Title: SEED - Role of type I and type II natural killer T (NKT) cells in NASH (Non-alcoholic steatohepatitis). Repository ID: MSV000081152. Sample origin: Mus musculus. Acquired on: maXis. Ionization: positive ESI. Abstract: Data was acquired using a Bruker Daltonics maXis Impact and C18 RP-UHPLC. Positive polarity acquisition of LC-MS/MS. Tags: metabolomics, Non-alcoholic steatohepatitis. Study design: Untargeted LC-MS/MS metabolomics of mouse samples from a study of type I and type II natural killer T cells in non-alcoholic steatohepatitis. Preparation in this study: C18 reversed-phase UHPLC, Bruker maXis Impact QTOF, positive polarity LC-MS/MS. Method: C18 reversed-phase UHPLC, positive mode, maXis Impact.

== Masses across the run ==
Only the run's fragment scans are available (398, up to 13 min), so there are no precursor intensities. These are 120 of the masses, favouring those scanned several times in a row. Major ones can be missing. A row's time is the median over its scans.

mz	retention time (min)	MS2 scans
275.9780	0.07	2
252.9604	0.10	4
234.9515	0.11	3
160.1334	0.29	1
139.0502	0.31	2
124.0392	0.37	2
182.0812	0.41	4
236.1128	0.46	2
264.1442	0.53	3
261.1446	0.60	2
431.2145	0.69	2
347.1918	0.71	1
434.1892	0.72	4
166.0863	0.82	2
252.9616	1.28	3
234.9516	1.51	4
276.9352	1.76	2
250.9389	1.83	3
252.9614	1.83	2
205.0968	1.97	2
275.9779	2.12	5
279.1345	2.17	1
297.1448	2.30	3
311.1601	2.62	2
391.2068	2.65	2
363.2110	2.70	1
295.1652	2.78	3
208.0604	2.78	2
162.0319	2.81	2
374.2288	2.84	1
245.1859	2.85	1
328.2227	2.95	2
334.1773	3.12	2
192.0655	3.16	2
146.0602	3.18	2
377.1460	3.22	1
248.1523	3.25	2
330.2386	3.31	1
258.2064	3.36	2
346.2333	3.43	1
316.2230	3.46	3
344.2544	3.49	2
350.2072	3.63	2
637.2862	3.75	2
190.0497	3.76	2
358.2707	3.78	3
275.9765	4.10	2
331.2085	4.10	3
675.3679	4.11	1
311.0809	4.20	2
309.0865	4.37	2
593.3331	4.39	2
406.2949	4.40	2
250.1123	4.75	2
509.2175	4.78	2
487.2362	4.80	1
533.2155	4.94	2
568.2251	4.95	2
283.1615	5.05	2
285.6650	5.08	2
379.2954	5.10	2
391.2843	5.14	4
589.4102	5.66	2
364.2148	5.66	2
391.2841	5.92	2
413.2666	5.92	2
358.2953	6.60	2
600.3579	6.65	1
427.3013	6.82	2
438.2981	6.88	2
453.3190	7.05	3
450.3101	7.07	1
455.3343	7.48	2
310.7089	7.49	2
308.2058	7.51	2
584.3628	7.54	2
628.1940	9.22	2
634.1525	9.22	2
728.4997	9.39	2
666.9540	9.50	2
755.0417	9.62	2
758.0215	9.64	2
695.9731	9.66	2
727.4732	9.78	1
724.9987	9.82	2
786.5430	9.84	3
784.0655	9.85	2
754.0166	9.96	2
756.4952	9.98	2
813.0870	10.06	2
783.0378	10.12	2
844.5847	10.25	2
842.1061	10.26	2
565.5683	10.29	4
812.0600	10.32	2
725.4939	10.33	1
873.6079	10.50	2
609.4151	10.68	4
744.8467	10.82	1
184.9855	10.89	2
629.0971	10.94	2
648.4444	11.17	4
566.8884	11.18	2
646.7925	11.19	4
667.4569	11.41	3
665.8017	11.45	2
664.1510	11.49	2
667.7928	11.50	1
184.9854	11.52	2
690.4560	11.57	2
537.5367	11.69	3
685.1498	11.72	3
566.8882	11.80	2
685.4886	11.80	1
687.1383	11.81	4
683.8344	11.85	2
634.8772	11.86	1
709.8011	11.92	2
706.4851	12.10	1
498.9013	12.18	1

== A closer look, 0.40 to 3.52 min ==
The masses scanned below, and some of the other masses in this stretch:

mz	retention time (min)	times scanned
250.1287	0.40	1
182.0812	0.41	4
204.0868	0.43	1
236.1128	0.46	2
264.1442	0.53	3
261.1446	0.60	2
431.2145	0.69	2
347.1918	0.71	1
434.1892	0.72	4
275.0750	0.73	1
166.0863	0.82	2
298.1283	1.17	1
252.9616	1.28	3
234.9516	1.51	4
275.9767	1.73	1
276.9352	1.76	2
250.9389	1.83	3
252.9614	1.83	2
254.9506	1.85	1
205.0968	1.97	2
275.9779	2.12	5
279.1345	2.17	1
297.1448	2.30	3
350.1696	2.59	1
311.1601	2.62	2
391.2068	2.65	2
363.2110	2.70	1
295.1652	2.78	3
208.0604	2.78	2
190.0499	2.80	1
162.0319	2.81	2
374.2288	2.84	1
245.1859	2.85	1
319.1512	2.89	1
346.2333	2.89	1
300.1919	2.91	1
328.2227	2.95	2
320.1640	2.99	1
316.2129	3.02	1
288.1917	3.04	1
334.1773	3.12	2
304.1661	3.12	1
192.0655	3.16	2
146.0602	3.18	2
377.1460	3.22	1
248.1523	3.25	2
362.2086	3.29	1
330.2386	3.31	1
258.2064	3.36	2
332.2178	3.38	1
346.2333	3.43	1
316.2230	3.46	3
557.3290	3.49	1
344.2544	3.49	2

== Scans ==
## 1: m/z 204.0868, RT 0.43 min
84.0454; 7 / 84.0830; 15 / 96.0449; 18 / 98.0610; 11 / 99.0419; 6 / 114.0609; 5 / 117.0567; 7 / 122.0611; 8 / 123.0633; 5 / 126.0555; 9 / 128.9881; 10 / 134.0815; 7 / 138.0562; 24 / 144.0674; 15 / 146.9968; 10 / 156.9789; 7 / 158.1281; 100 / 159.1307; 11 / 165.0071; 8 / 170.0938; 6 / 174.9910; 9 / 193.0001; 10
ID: Best ion formula, uncertain: C8H14NO5+. Much of the strong signal is not assigned to this ion.

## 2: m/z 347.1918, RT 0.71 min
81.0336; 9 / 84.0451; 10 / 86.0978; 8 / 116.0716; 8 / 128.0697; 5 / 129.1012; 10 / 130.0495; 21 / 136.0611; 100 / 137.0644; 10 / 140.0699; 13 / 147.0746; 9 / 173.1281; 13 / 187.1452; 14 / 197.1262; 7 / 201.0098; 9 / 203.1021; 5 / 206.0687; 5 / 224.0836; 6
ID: Fragments with one fitting formula: 130.0495 C5H8NO3+, 81.0336 C5H5O+.

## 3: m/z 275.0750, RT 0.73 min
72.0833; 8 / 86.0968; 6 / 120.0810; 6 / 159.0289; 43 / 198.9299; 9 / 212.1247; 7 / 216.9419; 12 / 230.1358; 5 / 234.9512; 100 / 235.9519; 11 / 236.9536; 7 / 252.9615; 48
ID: Reads as inorganic or metal-containing ion.

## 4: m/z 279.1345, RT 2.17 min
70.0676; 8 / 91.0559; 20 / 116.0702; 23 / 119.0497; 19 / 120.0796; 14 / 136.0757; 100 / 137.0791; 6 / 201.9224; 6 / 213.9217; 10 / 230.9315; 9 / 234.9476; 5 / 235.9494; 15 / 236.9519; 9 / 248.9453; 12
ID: Likely tyrosyl-proline, NC(Cc1ccc(O)cc1)C(=O)N1CCCC1C(=O)O or a close isomer (C14H18N2O4, [M+H]+). This scan alone may not settle the call.
Peaks:
116.0702 C5H10NO2+ (C9H9NO2 lost)
119.0497 C8H7O+ (C6H12N2O3 lost)
136.0757 C8H10NO+ (C6H9NO3 lost)

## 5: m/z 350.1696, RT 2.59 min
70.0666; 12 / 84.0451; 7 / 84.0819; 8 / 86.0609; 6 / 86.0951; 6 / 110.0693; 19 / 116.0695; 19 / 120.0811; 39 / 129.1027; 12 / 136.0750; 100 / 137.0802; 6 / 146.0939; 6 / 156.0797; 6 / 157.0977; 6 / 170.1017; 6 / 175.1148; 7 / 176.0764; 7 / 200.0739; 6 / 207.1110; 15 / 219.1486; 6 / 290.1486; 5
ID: [M+H]+ of C17H23N3O5; a weak lead is Ala-Tyr-Pro, CC(N)C(=O)NC(Cc1ccc(O)cc1)C(=O)N1CCCC1C(=O)O or something close to it.
Peaks:
84.0451 C4H6NO+
86.0609 C4H8NO+
120.0811 C8H10N+
129.1027 C6H13N2O+
136.0750 C8H10NO+
157.0977 C7H13N2O2+ (C10H11NO3 lost)
219.1486 C13H19N2O+ (C4H5NO4 lost)
Ranked candidates for C17H23N3O5 [M+H]+:
0.26 Ala-Tyr-Pro, CC(N)C(=O)NC(Cc1ccc(O)cc1)C(=O)N1CCCC1C(=O)O
0.14 Tyr-Ala-Pro, CC(NC(=O)C(N)Cc1ccc(O)cc1)C(=O)N1CCCC1C(=O)O
0.60 other

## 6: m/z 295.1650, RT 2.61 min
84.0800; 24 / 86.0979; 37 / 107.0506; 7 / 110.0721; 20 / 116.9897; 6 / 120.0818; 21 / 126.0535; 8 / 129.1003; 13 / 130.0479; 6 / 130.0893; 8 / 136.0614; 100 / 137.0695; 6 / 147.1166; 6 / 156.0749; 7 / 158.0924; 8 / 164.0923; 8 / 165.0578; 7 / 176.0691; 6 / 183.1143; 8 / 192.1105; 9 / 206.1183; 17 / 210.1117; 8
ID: [M+H]+ of C15H22N2O4; a weak lead is H-Leu-Tyr-OH, CC(C)CC(N)C(=O)NC(Cc1ccc(O)cc1)C(=O)O or something close to it. This scan alone may not settle the call.
Peaks:
84.0800 C5H10N+
136.0614 C4H10NO4+ (C11H13N lost)
147.1166 C11H15+ (C4H8N2O4 lost)
164.0923 C6H14NO4+ (C9H9N lost)
206.1183 C12H16NO2+ (C3H7NO2 lost)
210.1117 C11H16NO3+ (C4H7NO lost)

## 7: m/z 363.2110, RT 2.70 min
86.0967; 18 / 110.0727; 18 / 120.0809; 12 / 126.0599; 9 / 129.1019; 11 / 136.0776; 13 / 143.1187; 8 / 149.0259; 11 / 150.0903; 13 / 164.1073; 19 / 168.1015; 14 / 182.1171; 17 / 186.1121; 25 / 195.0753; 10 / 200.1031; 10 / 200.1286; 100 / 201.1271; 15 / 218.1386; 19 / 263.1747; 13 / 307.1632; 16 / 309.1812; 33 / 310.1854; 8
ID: Best ion formula, uncertain: C16H31N2O7+. This scan alone may not settle the call.
Peaks:
86.0967 C5H12N+
120.0809 C8H10N+
129.1019 C6H13N2O+
143.1187 C7H15N2O+
150.0903 C9H12NO+
164.1073 C10H14NO+
168.1015 C9H14NO2+ (C7H17NO5 lost)
182.1171 C10H16NO2+ (C6H15NO5 lost)
186.1121 C9H16NO3+ (C7H15NO4 lost)
200.1286 C10H18NO3+ (C6H13NO4 lost)
201.1271 C14H17O+
218.1386 C10H20NO4+ (C6H11NO3 lost)
263.1747 C15H23N2O2+
309.1812 C16H25N2O4+ (3 H2O lost)

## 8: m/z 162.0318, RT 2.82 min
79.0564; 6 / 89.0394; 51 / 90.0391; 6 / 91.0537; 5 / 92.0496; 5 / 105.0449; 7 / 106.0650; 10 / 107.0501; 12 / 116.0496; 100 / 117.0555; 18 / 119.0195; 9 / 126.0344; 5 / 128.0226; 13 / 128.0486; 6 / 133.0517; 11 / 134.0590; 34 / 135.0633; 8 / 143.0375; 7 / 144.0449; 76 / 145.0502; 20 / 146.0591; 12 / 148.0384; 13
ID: No annotation.

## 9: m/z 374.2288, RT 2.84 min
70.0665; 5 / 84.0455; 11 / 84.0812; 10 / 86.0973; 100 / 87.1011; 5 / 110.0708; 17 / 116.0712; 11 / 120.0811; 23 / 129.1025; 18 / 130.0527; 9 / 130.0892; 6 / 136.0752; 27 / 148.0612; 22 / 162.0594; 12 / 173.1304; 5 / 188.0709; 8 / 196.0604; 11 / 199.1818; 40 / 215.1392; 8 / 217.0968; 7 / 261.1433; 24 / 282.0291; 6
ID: C17H32N3O6+; most likely C17H31N3O6 as [M+H]+. No structure assigned.
Peaks:
84.0812 C5H10N+
86.0973 C5H12N+
110.0708 C5H8N3+
116.0712 C5H10NO2+
120.0811 C8H10N+
129.1025 C6H13N2O+
136.0752 C8H10NO+
148.0612 C5H10NO4+
188.0709 C11H10NO2+
196.0604 C9H10NO4+
215.1392 C10H19N2O3+ (C7H13NO3 lost)
Ranked candidates for C17H31N3O6 [M+H]+:
0.09 Leu-Leu-Glu, CC(C)CC(N)C(=O)NC(CC(C)C)C(=O)NC(CCC(=O)O)C(=O)O
0.05 Ile-Ile-Glu, CCC(C)C(N)C(=O)NC(C(=O)NC(CCC(=O)O)C(=O)O)C(C)CC
0.86 other

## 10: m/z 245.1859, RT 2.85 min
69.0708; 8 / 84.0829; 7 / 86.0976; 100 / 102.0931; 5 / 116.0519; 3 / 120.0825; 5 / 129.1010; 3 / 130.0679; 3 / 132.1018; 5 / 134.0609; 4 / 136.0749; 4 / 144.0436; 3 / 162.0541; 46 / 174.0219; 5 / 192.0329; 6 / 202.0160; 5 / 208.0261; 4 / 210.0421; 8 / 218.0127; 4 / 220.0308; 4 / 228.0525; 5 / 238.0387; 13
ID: Ion formula C12H25N2O3+; adduct and structure open. This scan alone may not settle the call.

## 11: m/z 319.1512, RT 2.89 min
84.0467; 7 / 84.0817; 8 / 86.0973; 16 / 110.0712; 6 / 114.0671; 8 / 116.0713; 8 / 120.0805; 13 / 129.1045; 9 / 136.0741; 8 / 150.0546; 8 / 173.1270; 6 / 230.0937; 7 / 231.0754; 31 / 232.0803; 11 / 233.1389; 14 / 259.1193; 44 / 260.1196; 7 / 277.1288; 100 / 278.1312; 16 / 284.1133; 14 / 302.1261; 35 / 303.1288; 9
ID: Best ion formula, uncertain: C14H19N6O3+. This scan alone may not settle the call.
Peaks:
84.0817 C5H10N+
86.0973 C5H12N+
110.0712 C5H8N3+
114.0671 C4H8N3O+
116.0713 C5H10NO2+
120.0805 C8H10N+ (C6H9N5O3 lost)
150.0546 C8H8NO2+ (C6H11N5O lost)
233.1389 C12H17N4O+ (C2H2N2O2 lost)
259.1193 C13H15N4O2+ (CH4N2O lost)
277.1288 C13H17N4O3+ (CH2N2 lost)
284.1133 C14H14N5O2+ (H2O + NH3 lost)

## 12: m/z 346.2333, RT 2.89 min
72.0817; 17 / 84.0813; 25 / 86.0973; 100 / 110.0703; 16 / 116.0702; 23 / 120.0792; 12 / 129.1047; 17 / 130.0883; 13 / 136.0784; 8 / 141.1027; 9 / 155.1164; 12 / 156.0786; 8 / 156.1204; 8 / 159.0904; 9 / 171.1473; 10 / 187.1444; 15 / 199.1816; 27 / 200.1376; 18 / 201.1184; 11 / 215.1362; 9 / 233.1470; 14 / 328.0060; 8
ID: Best ion formula, uncertain: C16H32N3O5+.
Peaks:
72.0817 C4H10N+
84.0813 C5H10N+
86.0973 C5H12N+
110.0703 C5H8N3+
116.0702 C5H10NO2+
141.1027 C7H13N2O+
187.1444 C9H19N2O2+ (C7H13NO3 lost)
Ranked candidates for C16H31N3O5 [M+H]+:
0.06 CCC(C)C(N)C(=O)NC(C(=O)NC(CCO)C(=O)O)C(C)CC (in silico)
0.05 Ile-Thr-Ile, CCC(C)C(N)C(=O)NC(C(=O)NC(C(=O)O)C(C)CC)C(C)O
0.04 Ile-Thr-Leu, CCC(C)C(N)C(=O)NC(C(=O)NC(CC(C)C)C(=O)O)C(C)O
0.04 Ile-Ile-Thr, CCC(C)C(N)C(=O)NC(C(=O)NC(C(=O)O)C(C)O)C(C)CC
0.04 Leu-Ile-Thr, CCC(C)C(NC(=O)C(N)CC(C)C)C(=O)NC(C(=O)O)C(C)O
0.77 other

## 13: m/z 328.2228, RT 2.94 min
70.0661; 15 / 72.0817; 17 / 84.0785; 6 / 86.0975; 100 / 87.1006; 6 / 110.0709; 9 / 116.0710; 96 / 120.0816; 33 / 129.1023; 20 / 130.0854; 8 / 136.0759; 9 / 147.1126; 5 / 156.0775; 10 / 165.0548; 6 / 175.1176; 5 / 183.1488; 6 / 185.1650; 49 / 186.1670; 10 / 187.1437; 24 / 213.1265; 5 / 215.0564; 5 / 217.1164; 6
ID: Ion formula C16H30N3O4+; adduct and structure open.
Peaks:
70.0661 C4H8N+
72.0817 C4H10N+
110.0709 C5H8N3+
116.0710 C5H10NO2+
120.0816 C8H10N+
129.1023 C6H13N2O+ (C10H17NO3 lost)
130.0854 C6H12NO2+ (C10H18N2O2 lost)
136.0759 C8H10NO+ (C8H20N2O3 lost)
147.1126 C6H15N2O2+ (C10H15NO2 lost)
156.0775 C6H10N3O2+ (C10H20O2 lost)
165.0548 C9H9O3+
183.1488 C10H19N2O+ (C6H11NO3 lost)
185.1650 C10H21N2O+ (C6H9NO3 lost)
187.1437 C9H19N2O2+ (C7H11NO2 lost)
213.1265 C15H17O+

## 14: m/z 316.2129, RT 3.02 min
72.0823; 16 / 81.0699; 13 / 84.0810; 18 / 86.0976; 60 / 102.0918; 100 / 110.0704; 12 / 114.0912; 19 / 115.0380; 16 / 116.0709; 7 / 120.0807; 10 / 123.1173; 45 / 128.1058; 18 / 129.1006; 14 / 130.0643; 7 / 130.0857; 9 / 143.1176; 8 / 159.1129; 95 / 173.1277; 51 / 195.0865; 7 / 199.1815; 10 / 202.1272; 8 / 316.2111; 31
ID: Best ion formula, uncertain: C16H30NO5+. This scan alone may not settle the call.

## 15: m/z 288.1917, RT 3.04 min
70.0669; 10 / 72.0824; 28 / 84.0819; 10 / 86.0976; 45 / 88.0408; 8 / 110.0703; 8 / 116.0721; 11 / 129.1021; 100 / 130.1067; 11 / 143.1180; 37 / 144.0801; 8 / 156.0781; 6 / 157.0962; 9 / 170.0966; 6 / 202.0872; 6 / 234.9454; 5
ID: C13H26N3O4+; most likely C13H25N3O4 as [M+H]+. No structure assigned. This scan alone may not settle the call.
Peaks:
110.0703 C5H8N3+ (C8H18O4 lost)
129.1021 C6H13N2O+ (C7H13NO3 lost)
143.1180 C7H15N2O+ (C6H11NO3 lost)
144.0801 C10H10N+
157.0962 C7H13N2O2+ (C6H13NO2 lost)
170.0966 C12H12N+
Ranked candidates for C13H25N3O4 [M+H]+:
0.11 Gly-Ile-Val, CCC(C)C(NC(=O)CN)C(=O)NC(C(=O)O)C(C)C
0.08 Gly-Val-Ile, CCC(C)C(NC(=O)C(NC(=O)CN)C(C)C)C(=O)O
0.07 Val-Gly-Ile, CCC(C)C(NC(=O)CNC(=O)C(N)C(C)C)C(=O)O
0.03 Gly-Leu-Val, CC(C)CC(NC(=O)CN)C(=O)NC(C(=O)O)C(C)C
0.71 other

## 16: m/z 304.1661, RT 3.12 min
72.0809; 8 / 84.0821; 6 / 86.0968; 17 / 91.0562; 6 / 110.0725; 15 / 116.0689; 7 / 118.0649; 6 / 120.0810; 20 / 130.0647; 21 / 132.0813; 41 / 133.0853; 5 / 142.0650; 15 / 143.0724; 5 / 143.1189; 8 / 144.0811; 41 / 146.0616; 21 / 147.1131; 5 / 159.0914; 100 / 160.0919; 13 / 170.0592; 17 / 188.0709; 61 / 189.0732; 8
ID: [M+H]+ of C16H21N3O3; a weak lead is Val-trp, CC(C)C(N)C(=O)NC(Cc1c[nH]c2ccccc12)C(=O)O or something close to it.
Peaks:
72.0809 C4H10N+
86.0968 C5H12N+
118.0649 C8H8N+ (C8H14N2O3 lost)
120.0810 C8H10N+ (C8H12N2O3 lost)
130.0647 C9H8N+ (C7H14N2O3 lost)
132.0813 C9H10N+ (C7H12N2O3 lost)
142.0650 C10H8N+ (C6H14N2O3 lost)
143.1189 C7H15N2O+ (C9H7NO2 lost)
144.0811 C10H10N+ (C6H12N2O3 lost)
147.1131 C6H15N2O2+ (C10H7NO lost)
159.0914 C10H11N2+ (C6H11NO3 lost)
170.0592 C11H8NO+ (C5H14N2O2 lost)
188.0709 C11H10NO2+ (C5H12N2O lost)

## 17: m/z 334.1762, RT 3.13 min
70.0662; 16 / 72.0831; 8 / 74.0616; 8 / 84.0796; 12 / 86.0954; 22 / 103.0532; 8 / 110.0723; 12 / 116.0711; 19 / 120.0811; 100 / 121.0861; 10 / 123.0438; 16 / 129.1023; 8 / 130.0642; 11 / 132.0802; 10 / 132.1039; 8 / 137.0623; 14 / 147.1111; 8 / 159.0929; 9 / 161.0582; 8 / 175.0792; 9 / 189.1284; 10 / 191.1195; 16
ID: C17H24N3O4+; most likely C17H23N3O4 as [M+H]+. No structure assigned.
Peaks:
116.0711 C5H10NO2+
120.0811 C8H10N+
123.0438 C7H7O2+
129.1023 C6H13N2O+
130.0642 C9H8N+
132.0802 C9H10N+
189.1284 C13H17O+ (C4H7N3O3 lost)
Ranked candidates for C17H23N3O4 [M+H]+:
0.19 Ala-Phe-Pro, CC(N)C(=O)NC(Cc1ccccc1)C(=O)N1CCCC1C(=O)O
0.07 Phe-Ala-Pro, CC(NC(=O)C(N)Cc1ccccc1)C(=O)N1CCCC1C(=O)O
0.74 other

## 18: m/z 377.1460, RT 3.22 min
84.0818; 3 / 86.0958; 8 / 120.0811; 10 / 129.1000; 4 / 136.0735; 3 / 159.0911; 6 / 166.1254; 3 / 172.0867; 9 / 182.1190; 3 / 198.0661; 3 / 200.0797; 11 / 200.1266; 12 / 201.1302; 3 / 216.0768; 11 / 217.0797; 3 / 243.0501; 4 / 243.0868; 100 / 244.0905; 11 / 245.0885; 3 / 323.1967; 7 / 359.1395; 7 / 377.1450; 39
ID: Likely Riboflavin, Cc1cc2nc3c(=O)[nH]c(=O)nc-3n(CC(O)C(O)C(O)CO)c2cc1C (C17H20N4O6, [M+H]+). Class: Pteridines and derivatives.
Peaks:
86.0958 C5H12N+
120.0811 C8H10N+
159.0911 C10H11N2+
172.0867 C10H10N3+
200.0797 C8H12N2O4+•
216.0768 C11H10N3O2+ (C6H11NO4 lost)
377.1450 C17H21N4O6+ precursor
Ranked candidates for C17H20N4O6 [M+H]+:
0.87 Riboflavin, Cc1cc2nc3c(=O)[nH]c(=O)nc-3n(CC(O)C(O)C(O)CO)c2cc1C
0.13 other

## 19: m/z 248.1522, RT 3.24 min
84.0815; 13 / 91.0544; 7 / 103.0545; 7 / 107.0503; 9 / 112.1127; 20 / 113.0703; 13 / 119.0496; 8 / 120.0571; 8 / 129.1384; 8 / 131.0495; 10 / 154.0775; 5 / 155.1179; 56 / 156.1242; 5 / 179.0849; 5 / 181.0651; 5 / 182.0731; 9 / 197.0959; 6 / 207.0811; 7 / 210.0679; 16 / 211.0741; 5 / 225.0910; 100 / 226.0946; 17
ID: Fragments with one fitting formula: 155.1179 C8H15N2O+, 129.1384 C7H17N2+, 112.1127 C7H14N+.

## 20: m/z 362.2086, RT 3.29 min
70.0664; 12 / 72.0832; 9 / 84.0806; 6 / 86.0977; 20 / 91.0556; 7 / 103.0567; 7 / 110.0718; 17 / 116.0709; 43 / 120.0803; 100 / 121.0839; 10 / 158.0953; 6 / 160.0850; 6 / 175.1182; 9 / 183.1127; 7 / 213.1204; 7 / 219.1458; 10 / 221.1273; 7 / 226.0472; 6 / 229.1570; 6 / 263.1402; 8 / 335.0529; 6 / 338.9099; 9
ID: C19H28N3O4+; most likely C19H27N3O4 as [M+H]+. No structure assigned. This scan alone may not settle the call.
Peaks:
84.0806 C5H10N+
110.0718 C5H8N3+
116.0709 C5H10NO2+
120.0803 C8H10N+
183.1127 C9H15N2O2+ (C10H13NO2 lost)

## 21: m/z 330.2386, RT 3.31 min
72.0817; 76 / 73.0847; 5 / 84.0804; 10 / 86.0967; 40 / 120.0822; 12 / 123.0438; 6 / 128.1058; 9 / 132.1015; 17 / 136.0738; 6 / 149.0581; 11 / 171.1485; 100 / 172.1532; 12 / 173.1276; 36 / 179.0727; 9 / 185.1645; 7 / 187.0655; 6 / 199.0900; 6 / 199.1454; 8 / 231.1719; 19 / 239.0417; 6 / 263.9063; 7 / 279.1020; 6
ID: C16H32N3O4+; most likely C16H31N3O4 as [M+H]+. No structure assigned.
Peaks:
72.0817 C4H10N+
84.0804 C5H10N+
86.0967 C5H12N+
123.0438 C7H7O2+
132.1015 C6H14NO2+ (C10H18N2O2 lost)
149.0581 C7H7N3O+•
171.1485 C9H19N2O+ (C7H13NO3 lost)
173.1276 C8H17N2O2+ (C8H15NO2 lost)
185.1645 C10H21N2O+ (C6H11NO3 lost)
Ranked candidates for C16H31N3O4 [M+H]+:
0.29 Val-Val-Leu, CC(C)CC(NC(=O)C(NC(=O)C(N)C(C)C)C(C)C)C(=O)O
0.18 Val-Val-Ile, CCC(C)C(NC(=O)C(NC(=O)C(N)C(C)C)C(C)C)C(=O)O
0.53 other

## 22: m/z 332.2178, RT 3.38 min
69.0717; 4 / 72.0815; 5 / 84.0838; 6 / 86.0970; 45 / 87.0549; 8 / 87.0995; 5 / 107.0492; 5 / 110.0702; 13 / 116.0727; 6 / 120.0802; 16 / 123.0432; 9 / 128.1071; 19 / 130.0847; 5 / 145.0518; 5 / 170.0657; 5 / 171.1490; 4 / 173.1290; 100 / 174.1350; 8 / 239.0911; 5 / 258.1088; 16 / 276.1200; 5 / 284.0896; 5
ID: Best ion formula, uncertain: C15H30N3O5+.
Peaks:
72.0815 C4H10N+
86.0970 C5H12N+
87.0549 C3H7N2O+
107.0492 C7H7O+
120.0802 C8H10N+
123.0432 C7H7O2+
128.1071 C7H14NO+
171.1490 C9H19N2O+ (C6H11NO4 lost)
173.1290 C8H17N2O2+ (C7H13NO3 lost)
Ranked candidates for C15H29N3O5 [M+H]+:
0.15 Ser-Leu-Leu, CC(C)CC(NC(=O)C(CC(C)C)NC(=O)C(N)CO)C(=O)O
0.04 Ser-Ile-Ile, CCC(C)C(NC(=O)C(NC(=O)C(N)CO)C(C)CC)C(=O)O
0.04 Thr-Val-Leu, CC(C)CC(NC(=O)C(NC(=O)C(N)C(C)O)C(C)C)C(=O)O
0.04 Ser-Ile-Leu, CCC(C)C(NC(=O)C(N)CO)C(=O)NC(CC(C)C)C(=O)O
0.03 Ser-Leu-Ile, CCC(C)C(NC(=O)C(CC(C)C)NC(=O)C(N)CO)C(=O)O
0.70 other

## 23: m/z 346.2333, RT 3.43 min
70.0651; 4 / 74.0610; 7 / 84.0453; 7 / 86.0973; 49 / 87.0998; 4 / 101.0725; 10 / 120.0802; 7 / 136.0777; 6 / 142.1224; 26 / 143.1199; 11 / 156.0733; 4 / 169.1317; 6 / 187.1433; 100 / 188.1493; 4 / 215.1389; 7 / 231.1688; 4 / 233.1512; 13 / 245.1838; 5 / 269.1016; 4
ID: C16H32N3O5+; most likely C16H31N3O5 as [M+H]+. No structure assigned. This scan alone may not settle the call.
Peaks:
74.0610 C3H8NO+
84.0453 C4H6NO+
86.0973 C5H12N+
120.0802 C8H10N+
142.1224 C8H16NO+
187.1433 C9H19N2O2+ (C7H13NO3 lost)
215.1389 C10H19N2O3+ (C6H13NO2 lost)

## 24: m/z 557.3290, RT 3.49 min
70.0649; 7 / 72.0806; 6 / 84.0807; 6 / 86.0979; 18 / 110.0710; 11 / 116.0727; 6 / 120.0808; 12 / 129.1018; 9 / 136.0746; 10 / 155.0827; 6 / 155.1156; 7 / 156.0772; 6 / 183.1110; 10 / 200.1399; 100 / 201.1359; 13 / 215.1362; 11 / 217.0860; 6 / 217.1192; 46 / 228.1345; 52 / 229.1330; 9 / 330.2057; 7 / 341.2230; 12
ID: C25H45N6O8+; most likely C25H44N6O8 as [M+H]+. No structure assigned.
Peaks:
70.0649 C4H8N+
72.0806 C4H10N+
84.0807 C5H10N+
110.0710 C5H8N3+
120.0808 C8H10N+
129.1018 C6H13N2O+
136.0746 C6H8N4+•
156.0772 C6H10N3O2+
200.1399 C9H18N3O2+
217.0860 C13H13O3+
228.1345 C10H18N3O3+
229.1330 C14H17N2O+
330.2057 C20H28NO3+

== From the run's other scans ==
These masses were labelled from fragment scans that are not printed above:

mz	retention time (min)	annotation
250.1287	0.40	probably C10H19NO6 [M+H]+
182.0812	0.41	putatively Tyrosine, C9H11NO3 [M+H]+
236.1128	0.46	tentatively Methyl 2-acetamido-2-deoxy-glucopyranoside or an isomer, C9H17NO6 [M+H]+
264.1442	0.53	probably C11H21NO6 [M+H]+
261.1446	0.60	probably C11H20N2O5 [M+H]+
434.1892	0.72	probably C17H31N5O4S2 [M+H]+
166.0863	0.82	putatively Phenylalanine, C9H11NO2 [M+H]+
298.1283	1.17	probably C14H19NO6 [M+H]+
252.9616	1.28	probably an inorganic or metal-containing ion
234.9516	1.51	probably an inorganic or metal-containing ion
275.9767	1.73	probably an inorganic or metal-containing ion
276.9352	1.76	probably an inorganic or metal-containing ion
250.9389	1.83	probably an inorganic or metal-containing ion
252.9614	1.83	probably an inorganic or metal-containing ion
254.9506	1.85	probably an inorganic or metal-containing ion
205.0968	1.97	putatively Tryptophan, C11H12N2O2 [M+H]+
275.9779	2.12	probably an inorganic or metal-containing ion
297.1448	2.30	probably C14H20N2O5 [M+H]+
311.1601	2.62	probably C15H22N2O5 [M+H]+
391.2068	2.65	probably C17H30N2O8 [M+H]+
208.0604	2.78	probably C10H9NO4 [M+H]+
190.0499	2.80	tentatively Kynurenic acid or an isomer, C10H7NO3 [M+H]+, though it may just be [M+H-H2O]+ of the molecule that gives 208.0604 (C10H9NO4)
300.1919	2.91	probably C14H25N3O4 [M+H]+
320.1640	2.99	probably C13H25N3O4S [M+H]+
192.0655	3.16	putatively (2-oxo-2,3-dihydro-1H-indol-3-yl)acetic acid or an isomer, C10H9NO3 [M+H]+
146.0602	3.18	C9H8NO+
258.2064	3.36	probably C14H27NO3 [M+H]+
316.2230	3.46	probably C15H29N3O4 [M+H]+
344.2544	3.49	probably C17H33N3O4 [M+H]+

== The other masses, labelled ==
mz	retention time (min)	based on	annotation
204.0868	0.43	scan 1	tentatively C8H14NO5+ (the spectrum may be mixed)
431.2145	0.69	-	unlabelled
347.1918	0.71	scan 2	unlabelled
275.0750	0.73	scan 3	probably an inorganic or metal-containing ion
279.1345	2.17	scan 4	likely tyrosyl-proline or an isomer, C14H18N2O4 [M+H]+
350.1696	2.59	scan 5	tentatively Ala-Tyr-Pro or an isomer, C17H23N3O5 [M+H]+
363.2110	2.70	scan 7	tentatively C16H31N2O7+
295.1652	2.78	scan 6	tentatively H-Leu-Tyr-OH or an isomer, C15H22N2O4 [M+H]+
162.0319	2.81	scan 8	unlabelled
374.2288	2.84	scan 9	probably C17H31N3O6 [M+H]+
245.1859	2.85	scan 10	probably C12H25N2O3+
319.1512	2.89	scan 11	tentatively C14H19N6O3+
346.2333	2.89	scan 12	tentatively C16H32N3O5+
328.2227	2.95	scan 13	C16H30N3O4+
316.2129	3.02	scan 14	tentatively C16H30NO5+
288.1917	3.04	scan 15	probably C13H25N3O4 [M+H]+
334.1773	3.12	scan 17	probably C17H23N3O4 [M+H]+
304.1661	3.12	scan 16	tentatively Val-trp or an isomer, C16H21N3O3 [M+H]+
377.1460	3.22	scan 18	likely Riboflavin, C17H20N4O6 [M+H]+
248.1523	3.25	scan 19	unlabelled
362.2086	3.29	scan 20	probably C19H27N3O4 [M+H]+
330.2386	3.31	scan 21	probably C16H31N3O4 [M+H]+
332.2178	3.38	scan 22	tentatively C15H30N3O5+
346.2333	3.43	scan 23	probably C16H31N3O5 [M+H]+
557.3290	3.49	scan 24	probably C25H44N6O8 [M+H]+